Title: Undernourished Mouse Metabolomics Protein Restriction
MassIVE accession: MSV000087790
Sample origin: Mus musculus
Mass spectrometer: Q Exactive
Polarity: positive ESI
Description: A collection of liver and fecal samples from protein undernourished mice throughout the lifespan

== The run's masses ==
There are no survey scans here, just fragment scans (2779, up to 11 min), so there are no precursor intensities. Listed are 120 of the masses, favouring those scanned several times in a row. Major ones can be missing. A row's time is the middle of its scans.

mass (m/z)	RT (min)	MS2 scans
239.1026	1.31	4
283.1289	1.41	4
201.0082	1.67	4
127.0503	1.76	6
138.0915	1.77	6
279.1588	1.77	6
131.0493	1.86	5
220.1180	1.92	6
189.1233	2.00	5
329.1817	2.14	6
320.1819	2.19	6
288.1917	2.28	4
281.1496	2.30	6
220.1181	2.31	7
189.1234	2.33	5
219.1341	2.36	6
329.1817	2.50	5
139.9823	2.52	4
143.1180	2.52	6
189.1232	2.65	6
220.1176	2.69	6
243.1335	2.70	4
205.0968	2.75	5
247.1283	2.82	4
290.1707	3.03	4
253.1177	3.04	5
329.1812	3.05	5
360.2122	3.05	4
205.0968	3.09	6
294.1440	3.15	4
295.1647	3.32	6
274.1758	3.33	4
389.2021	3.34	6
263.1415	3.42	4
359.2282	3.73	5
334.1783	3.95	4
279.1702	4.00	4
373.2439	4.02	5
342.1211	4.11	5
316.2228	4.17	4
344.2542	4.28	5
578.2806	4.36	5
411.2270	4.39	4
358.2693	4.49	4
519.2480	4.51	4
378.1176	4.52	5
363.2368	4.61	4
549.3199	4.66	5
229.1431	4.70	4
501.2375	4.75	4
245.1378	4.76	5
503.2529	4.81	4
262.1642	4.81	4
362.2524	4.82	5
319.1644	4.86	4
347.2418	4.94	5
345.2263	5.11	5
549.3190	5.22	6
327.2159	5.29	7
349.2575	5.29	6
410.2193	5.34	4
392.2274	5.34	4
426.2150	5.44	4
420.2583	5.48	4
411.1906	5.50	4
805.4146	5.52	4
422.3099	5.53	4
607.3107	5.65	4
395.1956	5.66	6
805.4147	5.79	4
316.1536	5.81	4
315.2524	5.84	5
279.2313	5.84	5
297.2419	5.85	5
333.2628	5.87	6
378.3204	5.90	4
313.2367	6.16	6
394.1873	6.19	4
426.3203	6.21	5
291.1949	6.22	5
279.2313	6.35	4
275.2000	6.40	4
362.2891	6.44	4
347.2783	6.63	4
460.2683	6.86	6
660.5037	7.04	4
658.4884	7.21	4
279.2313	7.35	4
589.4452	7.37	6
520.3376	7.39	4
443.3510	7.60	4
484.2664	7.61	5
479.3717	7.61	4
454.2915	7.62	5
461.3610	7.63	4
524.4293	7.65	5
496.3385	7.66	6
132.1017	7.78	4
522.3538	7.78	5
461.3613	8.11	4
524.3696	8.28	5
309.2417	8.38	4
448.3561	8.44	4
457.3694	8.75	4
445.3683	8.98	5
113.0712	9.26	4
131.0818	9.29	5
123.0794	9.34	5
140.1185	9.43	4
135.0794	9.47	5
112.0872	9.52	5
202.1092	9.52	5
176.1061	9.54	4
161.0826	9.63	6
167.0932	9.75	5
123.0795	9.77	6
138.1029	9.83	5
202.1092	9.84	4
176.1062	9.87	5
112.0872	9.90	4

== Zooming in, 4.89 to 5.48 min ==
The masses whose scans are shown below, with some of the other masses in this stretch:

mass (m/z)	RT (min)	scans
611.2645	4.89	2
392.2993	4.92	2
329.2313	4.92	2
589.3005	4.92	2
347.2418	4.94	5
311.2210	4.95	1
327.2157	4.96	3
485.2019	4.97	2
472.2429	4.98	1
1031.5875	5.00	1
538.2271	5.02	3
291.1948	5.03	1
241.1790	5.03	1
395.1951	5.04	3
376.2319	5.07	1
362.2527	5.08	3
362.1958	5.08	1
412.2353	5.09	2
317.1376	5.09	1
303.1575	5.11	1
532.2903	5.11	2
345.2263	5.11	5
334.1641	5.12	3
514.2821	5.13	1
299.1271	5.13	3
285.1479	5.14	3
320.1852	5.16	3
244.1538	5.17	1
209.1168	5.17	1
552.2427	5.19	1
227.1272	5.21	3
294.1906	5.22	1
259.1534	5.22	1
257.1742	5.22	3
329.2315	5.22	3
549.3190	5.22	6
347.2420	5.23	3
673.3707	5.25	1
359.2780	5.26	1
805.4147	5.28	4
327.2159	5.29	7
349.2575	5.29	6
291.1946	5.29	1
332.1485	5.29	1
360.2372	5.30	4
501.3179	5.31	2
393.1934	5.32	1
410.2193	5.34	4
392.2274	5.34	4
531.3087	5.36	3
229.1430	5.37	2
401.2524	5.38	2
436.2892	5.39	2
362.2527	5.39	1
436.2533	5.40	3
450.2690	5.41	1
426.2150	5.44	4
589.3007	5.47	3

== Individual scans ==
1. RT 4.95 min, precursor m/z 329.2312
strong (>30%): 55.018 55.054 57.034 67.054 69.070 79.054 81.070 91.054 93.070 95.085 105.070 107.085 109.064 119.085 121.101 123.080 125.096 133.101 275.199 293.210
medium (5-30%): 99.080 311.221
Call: Ion formula C18H33O5+; adduct and structure open.
Assigned peaks:
  55.018 C3H3O+
  55.054 C4H7+
  57.034 C3H5O+
  67.054 C5H7+
  69.070 C5H9+
  79.054 C6H7+
  81.070 C6H9+
  91.054 C7H7+
  93.070 C7H9+
  95.085 C7H11+
  99.080 C6H11O+
  105.070 C8H9+
  107.085 C8H11+
  109.064 C7H9O+
  119.085 C9H11+
  121.101 C9H13+
  123.080 C8H11O+
  125.096 C8H13O+
  133.101 C10H13+
  275.199 C18H27O2+ (loss of 3 H2O)
  293.210 C18H29O3+ (loss of 2 H2O)
  311.221 C18H31O4+ (loss of H2O)

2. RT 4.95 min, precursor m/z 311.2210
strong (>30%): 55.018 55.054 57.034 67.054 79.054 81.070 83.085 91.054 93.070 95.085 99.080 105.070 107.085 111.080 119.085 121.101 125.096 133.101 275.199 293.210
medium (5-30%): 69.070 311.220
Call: Ion formula C18H31O4+; adduct and structure open.
Assigned peaks:
  55.018 C3H3O+
  55.054 C4H7+
  57.034 C3H5O+
  67.054 C5H7+
  69.070 C5H9+
  79.054 C6H7+
  81.070 C6H9+
  83.085 C6H11+
  91.054 C7H7+
  93.070 C7H9+
  95.085 C7H11+
  99.080 C6H11O+
  105.070 C8H9+
  107.085 C8H11+
  111.080 C7H11O+
  119.085 C9H11+
  121.101 C9H13+
  125.096 C8H13O+
  133.101 C10H13+
  275.199 C18H27O2+ (loss of 2 H2O)
  293.210 C18H29O3+ (loss of H2O)
  311.220 C18H31O4+ (precursor)

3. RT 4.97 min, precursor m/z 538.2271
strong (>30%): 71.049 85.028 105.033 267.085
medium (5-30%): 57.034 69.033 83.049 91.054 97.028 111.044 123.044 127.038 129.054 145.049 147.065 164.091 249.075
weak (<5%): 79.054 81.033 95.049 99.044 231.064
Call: C26H36NO11+; most likely C26H32O11 as [M+NH4]+. No structure assigned.
Assigned peaks:
  57.034 C3H5O+
  69.033 C4H5O+
  71.049 C4H7O+
  83.049 C5H7O+
  85.028 C4H5O2+
  91.054 C7H7+
  97.028 C5H5O2+
  105.033 C7H5O+
  111.044 C6H7O2+
  123.044 C7H7O2+
  127.038 C6H7O3+
  129.054 C6H9O3+
  145.049 C6H9O4+
  147.065 C6H11O4+
  164.091 C6H14NO4+
  249.075 C13H13O5+
  267.085 C13H15O6+

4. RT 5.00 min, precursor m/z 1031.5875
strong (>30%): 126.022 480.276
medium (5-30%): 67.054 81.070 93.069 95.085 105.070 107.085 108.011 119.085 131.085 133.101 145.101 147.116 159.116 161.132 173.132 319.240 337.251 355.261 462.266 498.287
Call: Ion formula C52H91N2O14S2+; adduct and structure open. Class: Steroids and steroid derivatives.
Assigned peaks:
  67.054 C5H7+
  81.070 C6H9+
  93.069 C7H9+
  95.085 C7H11+
  105.070 C8H9+
  107.085 C8H11+
  108.011 C2H6NO2S+
  119.085 C9H11+
  126.022 C2H8NO3S+
  131.085 C10H11+
  133.101 C10H13+
  145.101 C11H13+
  147.116 C11H15+
  159.116 C12H15+
  161.132 C12H17+
  173.132 C13H17+
  355.261 C24H35O2+

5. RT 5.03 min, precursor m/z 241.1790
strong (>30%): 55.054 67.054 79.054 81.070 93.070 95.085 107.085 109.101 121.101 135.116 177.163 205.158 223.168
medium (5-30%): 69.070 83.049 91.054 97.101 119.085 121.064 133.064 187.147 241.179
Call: Ion formula C14H25O3+; adduct and structure open.
Assigned peaks:
  55.054 C4H7+
  67.054 C5H7+
  69.070 C5H9+
  79.054 C6H7+
  81.070 C6H9+
  83.049 C5H7O+
  91.054 C7H7+
  93.070 C7H9+
  95.085 C7H11+
  97.101 C7H13+
  107.085 C8H11+
  109.101 C8H13+
  119.085 C9H11+
  121.064 C8H9O+
  121.101 C9H13+
  135.116 C10H15+
  177.163 C13H21+ (loss of CH2O2 + H2O)
  187.147 C14H19+ (loss of 3 H2O)
  205.158 C14H21O+ (loss of 2 H2O)
  223.168 C14H23O2+ (loss of H2O)
  241.179 C14H25O3+ (precursor)

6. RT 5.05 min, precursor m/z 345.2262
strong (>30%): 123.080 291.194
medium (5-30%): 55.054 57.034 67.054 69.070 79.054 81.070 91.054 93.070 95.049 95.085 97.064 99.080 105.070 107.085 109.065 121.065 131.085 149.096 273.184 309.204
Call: C18H33O6+; most likely C18H32O6 as [M+H]+. No structure assigned.
Assigned peaks:
  55.054 C4H7+
  57.034 C3H5O+
  67.054 C5H7+
  69.070 C5H9+
  79.054 C6H7+
  81.070 C6H9+
  91.054 C7H7+
  93.070 C7H9+
  95.049 C6H7O+
  95.085 C7H11+
  97.064 C6H9O+
  99.080 C6H11O+
  105.070 C8H9+
  107.085 C8H11+
  109.065 C7H9O+
  121.065 C8H9O+
  123.080 C8H11O+
  131.085 C10H11+
  149.096 C10H13O+
  273.184 C18H25O2+
  291.194 C18H27O3+ (loss of 3 H2O)
  309.204 C18H29O4+ (loss of 2 H2O)
Structure candidates for C18H32O6 [M+H]+, most likely first:
  delta14-10-PhytoF, CCC(O)C=CC1OC(C(O)CCCCCCCC(=O)O)CC1O: 0.07
  FA 18:2+4O, CCC(O)C1CC(O)C(C=CC(O)CCCCCCCC(=O)O)O1: 0.06
  delta10-13-PhytoF, CCC1OC(C(O)C=CC(O)CCCCCCCC(=O)O)CC1O: 0.04
  delta14-9-PhytoF, CCC(O)C=CC(O)C1CC(O)C(CCCCCCCC(=O)O)O1: 0.04
  none of these: 0.79

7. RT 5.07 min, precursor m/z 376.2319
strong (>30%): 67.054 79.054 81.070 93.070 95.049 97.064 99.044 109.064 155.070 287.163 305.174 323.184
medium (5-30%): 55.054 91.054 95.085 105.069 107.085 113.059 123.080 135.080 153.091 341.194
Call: C18H34NO7+; most likely C18H30O7 as [M+NH4]+. No structure assigned.
Assigned peaks:
  55.054 C4H7+
  67.054 C5H7+
  79.054 C6H7+
  81.070 C6H9+
  91.054 C7H7+
  93.070 C7H9+
  95.049 C6H7O+
  95.085 C7H11+
  97.064 C6H9O+
  99.044 C5H7O2+
  105.069 C8H9+
  107.085 C8H11+
  109.064 C7H9O+
  113.059 C6H9O2+
  123.080 C8H11O+
  135.080 C9H11O+
  153.091 C9H13O2+
  155.070 C8H11O3+
  287.163 C18H23O3+
  305.174 C18H25O4+
  323.184 C18H27O5+ (loss of 2 H2O + NH3)
  341.194 C18H29O6+ (loss of H2O + NH3)

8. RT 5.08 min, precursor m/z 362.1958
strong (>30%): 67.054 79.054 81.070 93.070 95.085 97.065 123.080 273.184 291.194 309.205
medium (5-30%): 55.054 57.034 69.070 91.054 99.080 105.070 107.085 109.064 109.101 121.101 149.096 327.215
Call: Tentative composition C20H28NO5+.
Assigned peaks:
  55.054 C4H7+
  57.034 C3H5O+
  67.054 C5H7+
  69.070 C5H9+
  79.054 C6H7+
  81.070 C6H9+
  91.054 C7H7+
  93.070 C7H9+
  95.085 C7H11+
  97.065 C6H9O+
  99.080 C6H11O+
  105.070 C8H9+
  107.085 C8H11+
  109.064 C7H9O+
  109.101 C8H13+
  121.101 C9H13+
  123.080 C8H11O+
  149.096 C10H13O+
  273.184 C18H25O2+ (loss of C2H3NO3)
  291.194 C18H27O3+ (loss of C2HNO2)

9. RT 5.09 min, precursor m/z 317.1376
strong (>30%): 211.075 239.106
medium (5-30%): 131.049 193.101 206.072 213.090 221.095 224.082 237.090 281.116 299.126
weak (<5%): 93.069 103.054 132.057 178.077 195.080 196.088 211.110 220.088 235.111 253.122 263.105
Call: Ion formula C18H21O5+; adduct and structure open.
Assigned peaks:
  131.049 C9H7O+
  193.101 C15H13+
  211.075 C14H11O2+
  213.090 C14H13O2+
  221.095 C16H13O+
  224.082 C15H12O2+•
  237.090 C16H13O2+
  239.106 C16H15O2+ (loss of C2H6O3)
  253.122 C17H17O2+ (loss of CH2O2 + H2O)
  263.105 C18H15O2+ (loss of 3 H2O)
  281.116 C18H17O3+ (loss of 2 H2O)
  299.126 C18H19O4+ (loss of H2O)

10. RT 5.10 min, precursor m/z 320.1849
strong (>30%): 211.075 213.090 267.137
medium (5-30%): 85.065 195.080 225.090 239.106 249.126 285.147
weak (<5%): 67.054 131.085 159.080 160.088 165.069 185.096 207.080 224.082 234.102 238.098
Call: C18H26NO4+; most likely C18H22O4 as [M+NH4]+. No structure assigned.
Assigned peaks:
  67.054 C5H7+
  85.065 C5H9O+
  225.090 C15H13O2+
  239.106 C16H15O2+
  249.126 C18H17O+
  267.137 C18H19O2+ (loss of 2 H2O + NH3)
  285.147 C18H21O3+ (loss of H2O + NH3)

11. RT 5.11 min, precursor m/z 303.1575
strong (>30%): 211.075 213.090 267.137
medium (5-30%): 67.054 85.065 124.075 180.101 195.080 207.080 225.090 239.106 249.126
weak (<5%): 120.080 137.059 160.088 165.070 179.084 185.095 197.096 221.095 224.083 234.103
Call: Comes out with scan 10, and together they fit one molecule, C18H22O4, as [M+NH4]+ there and [M+H]+ here. The ion is then C18H23O4+.
Assigned peaks:
  67.054 C5H7+
  85.065 C5H9O+
  137.059 C8H9O2+
  165.070 C13H9+
  185.095 C13H13O+
  207.080 C15H11O+
  213.090 C14H13O2+ (loss of C4H10O2)
  225.090 C15H13O2+
  239.106 C16H15O2+
  249.126 C18H17O+ (loss of 3 H2O)
  267.137 C18H19O2+ (loss of 2 H2O)

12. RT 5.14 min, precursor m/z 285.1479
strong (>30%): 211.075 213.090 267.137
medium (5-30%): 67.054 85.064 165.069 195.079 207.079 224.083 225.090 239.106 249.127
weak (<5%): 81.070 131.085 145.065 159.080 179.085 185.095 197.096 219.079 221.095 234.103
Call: Comes out with scan 10, and together they fit one molecule, C18H22O4, as [M+NH4]+ there and [M+H-H2O]+ here. So this ion is probably C18H21O3+.
Assigned peaks:
  67.054 C5H7+
  85.064 C5H9O+
  145.065 C10H9O+
  159.080 C11H11O+
  165.069 C13H9+
  179.085 C14H11+
  185.095 C13H13O+
  195.079 C14H11O+ (loss of C4H10O2)
  197.096 C14H13O+ (loss of C4H8O2)
  207.079 C15H11O+
  211.075 C14H11O2+ (loss of C4H10O)
  213.090 C14H13O2+ (loss of C4H8O)
  225.090 C15H13O2+ (loss of C3H8O)
  239.106 C16H15O2+ (loss of C2H6O)
  249.127 C18H17O+ (loss of 2 H2O)
  267.137 C18H19O2+ (loss of H2O)

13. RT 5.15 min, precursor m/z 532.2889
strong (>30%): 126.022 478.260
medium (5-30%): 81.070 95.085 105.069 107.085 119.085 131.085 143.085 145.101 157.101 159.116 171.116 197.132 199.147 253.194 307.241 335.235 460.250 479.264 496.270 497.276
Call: C26H46NO8S+; most likely C26H45NO8S as [M+H]+. No structure assigned. Class: Steroids and steroid derivatives.
Assigned peaks:
  81.070 C6H9+
  95.085 C7H11+
  105.069 C8H9+
  107.085 C8H11+
  119.085 C9H11+
  126.022 C2H8NO3S+
  131.085 C10H11+
  143.085 C11H11+
  145.101 C11H13+
  157.101 C12H13+
  159.116 C12H15+
  171.116 C13H15+
  197.132 C15H17+
  199.147 C15H19+
  253.194 C19H25+
  307.241 C23H31+
  335.235 C24H31O+
  460.250 C26H38NO4S+
  478.260 C26H40NO5S+ (loss of 3 H2O)
  496.270 C26H42NO6S+ (loss of 2 H2O)
  497.276 C26H43NO6S+•
Structure candidates for C26H45NO8S [M+H]+, most likely first:
  CC(CCC(=O)NCCS(=O)(=O)O)C1CCC2C3C(O)CC4C(O)C(O)CCC4(C)C3CC(O)C12C: 0.09
  CC(CCC(=O)NCCS(=O)(=O)O)C1CCC2(O)C3C(O)CC4CC(O)CC(O)C4(C)C3CCC12C: 0.05
  CC(CC(O)C(=O)NCCS(=O)(=O)O)C1CC(O)C2C3C(O)CC4CC(O)CCC4(C)C3CCC12C: 0.05
  CC(CCC(=O)NCCS(=O)(=O)O)C1CCC2C3C(O)C(O)C4CC(O)CCC4(C)C3CC(O)C12C (in silico): 0.03
  none of these: 0.78

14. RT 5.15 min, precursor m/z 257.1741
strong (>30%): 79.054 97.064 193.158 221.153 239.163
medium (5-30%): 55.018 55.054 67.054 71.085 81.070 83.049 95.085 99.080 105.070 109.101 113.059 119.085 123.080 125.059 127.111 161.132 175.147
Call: C14H25O4+; most likely C14H24O4 as [M+H]+. No structure assigned.
Assigned peaks:
  55.018 C3H3O+
  55.054 C4H7+
  67.054 C5H7+
  71.085 C5H11+
  79.054 C6H7+
  81.070 C6H9+
  83.049 C5H7O+
  95.085 C7H11+
  97.064 C6H9O+
  99.080 C6H11O+
  105.070 C8H9+
  109.101 C8H13+
  113.059 C6H9O2+
  119.085 C9H11+
  123.080 C8H11O+
  125.059 C7H9O2+
  127.111 C8H15O+
  161.132 C12H17+
  175.147 C13H19+
  193.158 C13H21O+ (loss of CH2O2 + H2O)
  221.153 C14H21O2+ (loss of 2 H2O)
  239.163 C14H23O3+ (loss of H2O)

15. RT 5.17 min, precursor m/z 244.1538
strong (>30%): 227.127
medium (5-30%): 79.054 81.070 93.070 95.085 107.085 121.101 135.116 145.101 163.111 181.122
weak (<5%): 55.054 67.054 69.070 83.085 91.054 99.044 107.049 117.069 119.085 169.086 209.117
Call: Ion formula C12H22NO4+; adduct and structure open.
Assigned peaks:
  67.054 C5H7+
  79.054 C6H7+
  81.070 C6H9+
  93.070 C7H9+
  95.085 C7H11+
  107.049 C7H7O+
  107.085 C8H11+
  119.085 C9H11+
  121.101 C9H13+
  135.116 C10H15+
  145.101 C11H13+
  163.111 C11H15O+
  181.122 C11H17O2+ (loss of CH5NO2)
  227.127 C12H19O4+ (loss of NH3)

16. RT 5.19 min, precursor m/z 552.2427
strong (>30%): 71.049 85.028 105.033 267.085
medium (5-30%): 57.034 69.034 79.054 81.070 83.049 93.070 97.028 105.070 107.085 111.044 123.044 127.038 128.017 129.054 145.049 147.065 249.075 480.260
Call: C27H38NO11+; most likely C27H34O11 as [M+NH4]+. No structure assigned. Class: Organooxygen compounds.
Assigned peaks:
  57.034 C3H5O+
  69.034 C4H5O+
  71.049 C4H7O+
  79.054 C6H7+
  81.070 C6H9+
  83.049 C5H7O+
  85.028 C4H5O2+
  93.070 C7H9+
  97.028 C5H5O2+
  105.033 C7H5O+
  105.070 C8H9+
  107.085 C8H11+
  111.044 C6H7O2+
  123.044 C7H7O2+
  127.038 C6H7O3+
  129.054 C6H9O3+
  145.049 C6H9O4+
  147.065 C6H11O4+
  249.075 C13H13O5+
  267.085 C13H15O6+
  480.260 C25H38NO8+ (loss of C2O3)

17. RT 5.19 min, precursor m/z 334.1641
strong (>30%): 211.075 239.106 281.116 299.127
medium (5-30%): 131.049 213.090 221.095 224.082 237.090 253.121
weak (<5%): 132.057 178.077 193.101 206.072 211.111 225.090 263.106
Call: C18H24NO5+; most likely C18H20O5 as [M+NH4]+. No structure assigned.
Assigned peaks:
  131.049 C9H7O+
  193.101 C15H13+
  211.111 C15H15O+
  213.090 C14H13O2+
  221.095 C16H13O+
  237.090 C16H13O2+
  239.106 C16H15O2+
  253.121 C17H17O2+
  281.116 C18H17O3+ (loss of 2 H2O + NH3)
  299.127 C18H19O4+ (loss of H2O + NH3)

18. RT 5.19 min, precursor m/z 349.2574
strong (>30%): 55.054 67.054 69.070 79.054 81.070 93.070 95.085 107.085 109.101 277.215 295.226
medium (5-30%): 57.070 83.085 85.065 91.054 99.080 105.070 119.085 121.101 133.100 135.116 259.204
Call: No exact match. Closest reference: FA 18:1;O2 ([M+H]+ 315.2530), shifted by +34.0055 (+H2O2). That gives C18H36O6 ([M+H]+). Treat the relationship as a lead only.
Assigned peaks:
  55.054 C4H7+
  57.070 C4H9+
  67.054 C5H7+
  69.070 C5H9+
  79.054 C6H7+
  81.070 C6H9+
  83.085 C6H11+
  85.065 C5H9O+
  91.054 C7H7+
  93.070 C7H9+
  95.085 C7H11+
  105.070 C8H9+
  107.085 C8H11+
  109.101 C8H13+
  119.085 C9H11+
  121.101 C9H13+
  135.116 C10H15+
  295.226 C18H31O3+ (loss of 3 H2O)

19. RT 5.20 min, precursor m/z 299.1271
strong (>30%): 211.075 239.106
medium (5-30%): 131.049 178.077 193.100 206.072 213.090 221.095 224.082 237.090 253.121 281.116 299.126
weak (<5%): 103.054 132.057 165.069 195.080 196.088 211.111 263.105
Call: Elutes with scan 17, and together they fit one molecule, C18H20O5, as [M+NH4]+ there and [M+H-H2O]+ here. The ion is then C18H19O4+.
Assigned peaks:
  131.049 C9H7O+
  193.100 C15H13+
  211.075 C14H11O2+ (loss of C4H8O2)
  211.111 C15H15O+ (loss of C3H4O3)
  213.090 C14H13O2+ (loss of C4H6O2)
  221.095 C16H13O+ (loss of C2H6O3)
  224.082 C15H12O2+•
  237.090 C16H13O2+ (loss of C2H6O2)
  239.106 C16H15O2+ (loss of C2H4O2)
  253.121 C17H17O2+ (loss of CH2O2)
  281.116 C18H17O3+ (loss of H2O)
  299.126 C18H19O4+ (precursor)

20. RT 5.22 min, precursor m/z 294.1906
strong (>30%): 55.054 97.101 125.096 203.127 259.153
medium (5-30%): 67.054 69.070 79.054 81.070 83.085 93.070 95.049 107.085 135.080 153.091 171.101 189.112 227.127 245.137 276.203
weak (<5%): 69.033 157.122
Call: C13H28NO6+; most likely C13H24O6 as [M+NH4]+. No structure assigned.
Assigned peaks:
  55.054 C4H7+
  67.054 C5H7+
  69.033 C4H5O+
  69.070 C5H9+
  79.054 C6H7+
  81.070 C6H9+
  83.085 C6H11+
  93.070 C7H9+
  95.049 C6H7O+
  97.101 C7H13+
  107.085 C8H11+
  125.096 C8H13O+
  135.080 C9H11O+
  153.091 C9H13O2+
  157.122 C9H17O2+
  189.112 C9H17O4+
  203.127 C10H19O4+ (loss of C3H9NO2)
  227.127 C12H19O4+
  245.137 C12H21O5+
  259.153 C13H23O5+ (loss of H2O + NH3)
Structure candidates for C13H24O6 [M+NH4]+, most likely first:
  9-O-(2,3-dihydroxypropyl) 1-O-methyl nonanedioate, COC(=O)CCCCCCCC(=O)OCC(O)CO (in silico): 0.09
  COC(=O)CCCCCCCC(=O)OC(CO)CO (in silico): 0.03
  none of these: 0.88

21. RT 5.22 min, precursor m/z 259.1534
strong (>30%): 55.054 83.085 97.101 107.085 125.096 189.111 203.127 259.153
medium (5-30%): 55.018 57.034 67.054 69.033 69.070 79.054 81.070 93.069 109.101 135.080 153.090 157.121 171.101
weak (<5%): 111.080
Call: Appears at about the same time as scan 20, and the two masses fit one molecule, C13H24O6, as [M+NH4]+ there and [M+H-H2O]+ here. That would make the ion C13H23O5+.
Assigned peaks:
  55.018 C3H3O+
  55.054 C4H7+
  57.034 C3H5O+
  67.054 C5H7+
  69.033 C4H5O+
  69.070 C5H9+
  79.054 C6H7+
  81.070 C6H9+
  83.085 C6H11+
  93.069 C7H9+
  97.101 C7H13+
  107.085 C8H11+
  109.101 C8H13+
  111.080 C7H11O+
  125.096 C8H13O+
  135.080 C9H11O+
  153.090 C9H13O2+
  157.121 C9H17O2+
  171.101 C9H15O3+ (loss of C4H8O2)
  189.111 C9H17O4+ (loss of C4H6O)
  203.127 C10H19O4+ (loss of C3H4O)
  259.153 C13H23O5+ (precursor)

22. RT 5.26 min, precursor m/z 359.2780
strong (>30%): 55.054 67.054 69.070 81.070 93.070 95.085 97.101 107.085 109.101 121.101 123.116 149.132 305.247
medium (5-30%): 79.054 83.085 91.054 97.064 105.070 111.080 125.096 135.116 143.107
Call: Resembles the [M+H]+ spectrum of FA 18:1;O2 (m/z 315.2530); the precursor differs by +C2H4O. Likely C20H38O5, observed as [M+H]+. The formula is firmer than the structure.
Assigned peaks:
  55.054 C4H7+
  67.054 C5H7+
  69.070 C5H9+
  79.054 C6H7+
  81.070 C6H9+
  83.085 C6H11+
  91.054 C7H7+
  93.070 C7H9+
  95.085 C7H11+
  97.064 C6H9O+
  97.101 C7H13+
  105.070 C8H9+
  107.085 C8H11+
  109.101 C8H13+
  111.080 C7H11O+
  121.101 C9H13+
  123.116 C9H15+
  125.096 C8H13O+
  135.116 C10H15+
  149.132 C11H17+
  305.247 C20H33O2+ (loss of 3 H2O)

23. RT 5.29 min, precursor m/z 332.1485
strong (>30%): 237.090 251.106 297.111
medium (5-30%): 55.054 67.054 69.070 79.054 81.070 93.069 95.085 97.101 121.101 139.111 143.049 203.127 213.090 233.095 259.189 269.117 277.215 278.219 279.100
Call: Tentative composition C18H22NO5+.
Assigned peaks:
  55.054 C4H7+
  67.054 C5H7+
  69.070 C5H9+
  79.054 C6H7+
  81.070 C6H9+
  93.069 C7H9+
  95.085 C7H11+
  97.101 C7H13+
  121.101 C9H13+
  139.111 C9H15O+
  143.049 C10H7O+
  213.090 C14H13O2+
  233.095 C17H13O+
  237.090 C16H13O2+
  251.106 C17H15O2+
  269.117 C17H17O3+ (loss of CH5NO2)
  279.100 C18H15O3+ (loss of 2 H2O + NH3)
  297.111 C18H17O4+ (loss of H2O + NH3)

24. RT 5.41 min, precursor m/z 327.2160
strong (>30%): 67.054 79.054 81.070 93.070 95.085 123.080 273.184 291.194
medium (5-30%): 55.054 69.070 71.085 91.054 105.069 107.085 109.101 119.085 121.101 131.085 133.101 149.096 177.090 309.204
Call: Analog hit: FA 18:2;O3 | [M+H-H2O]+ | delta +15.9949 | +O. Ion formula C18H31O5+. Suggests an extra oxygen (hydroxylated or oxidized form). The formula is firmer than the structure.
Assigned peaks:
  55.054 C4H7+
  67.054 C5H7+
  69.070 C5H9+
  79.054 C6H7+
  81.070 C6H9+
  91.054 C7H7+
  93.070 C7H9+
  95.085 C7H11+
  105.069 C8H9+
  107.085 C8H11+
  109.101 C8H13+
  119.085 C9H11+
  121.101 C9H13+
  123.080 C8H11O+
  131.085 C10H11+
  133.101 C10H13+
  149.096 C10H13O+
  273.184 C18H25O2+ (loss of 3 H2O)
  291.194 C18H27O3+ (loss of 2 H2O)
  309.204 C18H29O4+ (loss of H2O)

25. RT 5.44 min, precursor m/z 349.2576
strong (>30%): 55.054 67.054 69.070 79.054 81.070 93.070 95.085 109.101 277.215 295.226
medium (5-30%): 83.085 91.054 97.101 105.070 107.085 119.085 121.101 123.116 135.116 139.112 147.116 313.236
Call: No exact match. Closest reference: FA 18:1;O2 ([M+H]+ 315.2530), shifted by +34.0055 (+H2O2). That gives C18H36O6 ([M+H]+). Treat the relationship as a lead only.
Assigned peaks:
  55.054 C4H7+
  67.054 C5H7+
  69.070 C5H9+
  79.054 C6H7+
  81.070 C6H9+
  83.085 C6H11+
  91.054 C7H7+
  93.070 C7H9+
  95.085 C7H11+
  97.101 C7H13+
  105.070 C8H9+
  107.085 C8H11+
  109.101 C8H13+
  119.085 C9H11+
  121.101 C9H13+
  123.116 C9H15+
  135.116 C10H15+
  139.112 C9H15O+
  147.116 C11H15+
  295.226 C18H31O3+ (loss of 3 H2O)
  313.236 C18H33O4+ (loss of 2 H2O)

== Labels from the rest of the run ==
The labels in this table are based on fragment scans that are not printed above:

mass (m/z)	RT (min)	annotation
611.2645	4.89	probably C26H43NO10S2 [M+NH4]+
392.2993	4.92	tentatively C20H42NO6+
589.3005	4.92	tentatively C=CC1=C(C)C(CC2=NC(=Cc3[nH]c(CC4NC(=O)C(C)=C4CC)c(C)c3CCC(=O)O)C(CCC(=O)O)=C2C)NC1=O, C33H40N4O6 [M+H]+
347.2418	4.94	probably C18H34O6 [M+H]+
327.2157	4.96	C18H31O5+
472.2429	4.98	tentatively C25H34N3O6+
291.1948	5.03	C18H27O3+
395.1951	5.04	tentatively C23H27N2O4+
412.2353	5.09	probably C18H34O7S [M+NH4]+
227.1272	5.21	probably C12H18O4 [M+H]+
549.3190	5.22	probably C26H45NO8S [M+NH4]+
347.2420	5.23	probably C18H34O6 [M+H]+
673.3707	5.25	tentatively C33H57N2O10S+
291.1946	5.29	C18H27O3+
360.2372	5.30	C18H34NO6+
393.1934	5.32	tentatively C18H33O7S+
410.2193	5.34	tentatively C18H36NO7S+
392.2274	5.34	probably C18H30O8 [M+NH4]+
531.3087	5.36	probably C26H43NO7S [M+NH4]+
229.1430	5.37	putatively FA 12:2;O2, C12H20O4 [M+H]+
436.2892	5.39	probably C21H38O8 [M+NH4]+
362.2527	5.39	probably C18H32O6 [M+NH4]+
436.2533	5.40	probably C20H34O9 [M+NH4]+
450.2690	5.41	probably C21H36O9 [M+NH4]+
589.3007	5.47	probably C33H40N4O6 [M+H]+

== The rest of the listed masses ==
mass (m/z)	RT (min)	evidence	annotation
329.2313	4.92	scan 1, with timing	probably [M+H-H2O]+ of the molecule that gives 347.2418 (C18H34O6)
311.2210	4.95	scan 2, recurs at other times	C18H31O4+ (perhaps background, or a peak's tail)
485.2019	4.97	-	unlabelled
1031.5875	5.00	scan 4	C52H91N2O14S2+
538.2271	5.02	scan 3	probably C26H32O11 [M+NH4]+
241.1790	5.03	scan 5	C14H25O3+
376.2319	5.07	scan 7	probably C18H30O7 [M+NH4]+
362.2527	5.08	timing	probably [M+NH4]+ of the molecule that gives 345.2263 (C18H32O6)
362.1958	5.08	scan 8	tentatively C20H28NO5+
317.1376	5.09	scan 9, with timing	probably [M+H]+ of the molecule that gives 334.1641 (C18H20O5)
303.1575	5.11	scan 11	probably C18H22O4 [M+H]+
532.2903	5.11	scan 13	probably C26H45NO8S [M+H]+
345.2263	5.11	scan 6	probably C18H32O6 [M+H]+
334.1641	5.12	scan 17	probably C18H20O5 [M+NH4]+
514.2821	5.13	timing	probably [M+H-H2O]+ of the molecule that gives 532.2903 (C26H45NO8S)
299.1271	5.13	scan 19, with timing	probably [M+H-H2O]+ of the molecule that gives 334.1641 (C18H20O5)
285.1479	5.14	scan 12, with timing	probably [M+H-H2O]+ of the molecule that gives 303.1575 (C18H22O4)
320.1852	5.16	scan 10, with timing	probably [M+NH4]+ of the molecule that gives 303.1575 (C18H22O4)
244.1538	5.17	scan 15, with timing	probably [M+NH4]+ of the molecule that gives 227.1272 (C12H18O4)
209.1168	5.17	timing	probably [M+H-H2O]+ of the molecule that gives 227.1272 (C12H18O4)
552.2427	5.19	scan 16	probably C27H34O11 [M+NH4]+
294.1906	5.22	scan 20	probably C13H24O6 [M+NH4]+
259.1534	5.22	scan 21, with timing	probably [M+H-H2O]+ of the molecule that gives 294.1906 (C13H24O6)
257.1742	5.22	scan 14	probably C14H24O4 [M+H]+
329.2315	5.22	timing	probably [M+H-H2O]+ of the molecule that gives 347.2420 (C18H34O6)
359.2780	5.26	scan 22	probably C20H38O5 [M+H]+
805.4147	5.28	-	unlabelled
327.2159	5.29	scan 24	C18H31O5+
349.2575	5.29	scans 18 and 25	probably C18H36O6 [M+H]+
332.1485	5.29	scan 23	tentatively C18H22NO5+
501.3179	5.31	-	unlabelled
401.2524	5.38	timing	probably [M+H-H2O]+ of the molecule that gives 436.2892 (C21H38O8)
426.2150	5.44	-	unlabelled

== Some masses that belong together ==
- At 4.94 min, 2 masses probably come from one molecule, C18H34O6: 347.2418 [M+H]+ and 329.2313 [M+H-H2O]+.
- At 5.11 min, 3 masses probably come from one molecule, C18H22O4: 303.1575 [M+H]+, 320.1852 [M+NH4]+ and 285.1479 [M+H-H2O]+.
- At 5.11 min, 2 masses probably come from one molecule, C26H45NO8S: 532.2903 [M+H]+ and 514.2821 [M+H-H2O]+.
- At 5.11 min, 2 masses probably come from one molecule, C18H32O6: 345.2263 [M+H]+ and 362.2527 [M+NH4]+.
- At 5.12 min, 3 masses probably come from one molecule, C18H20O5: 334.1641 [M+NH4]+, 317.1376 [M+H]+ and 299.1271 [M+H-H2O]+.
- At 5.21 min, 3 masses probably come from one molecule, C12H18O4: 227.1272 [M+H]+, 244.1538 [M+NH4]+ and 209.1168 [M+H-H2O]+.
- At 5.22 min, 2 masses probably come from one molecule, C13H24O6: 294.1906 [M+NH4]+ and 259.1534 [M+H-H2O]+.
- At 5.23 min, 2 masses probably come from one molecule, C18H34O6: 347.2420 [M+H]+ and 329.2315 [M+H-H2O]+.
- At 5.39 min, 2 masses probably come from one molecule, C21H38O8: 436.2892 [M+NH4]+ and 401.2524 [M+H-H2O]+.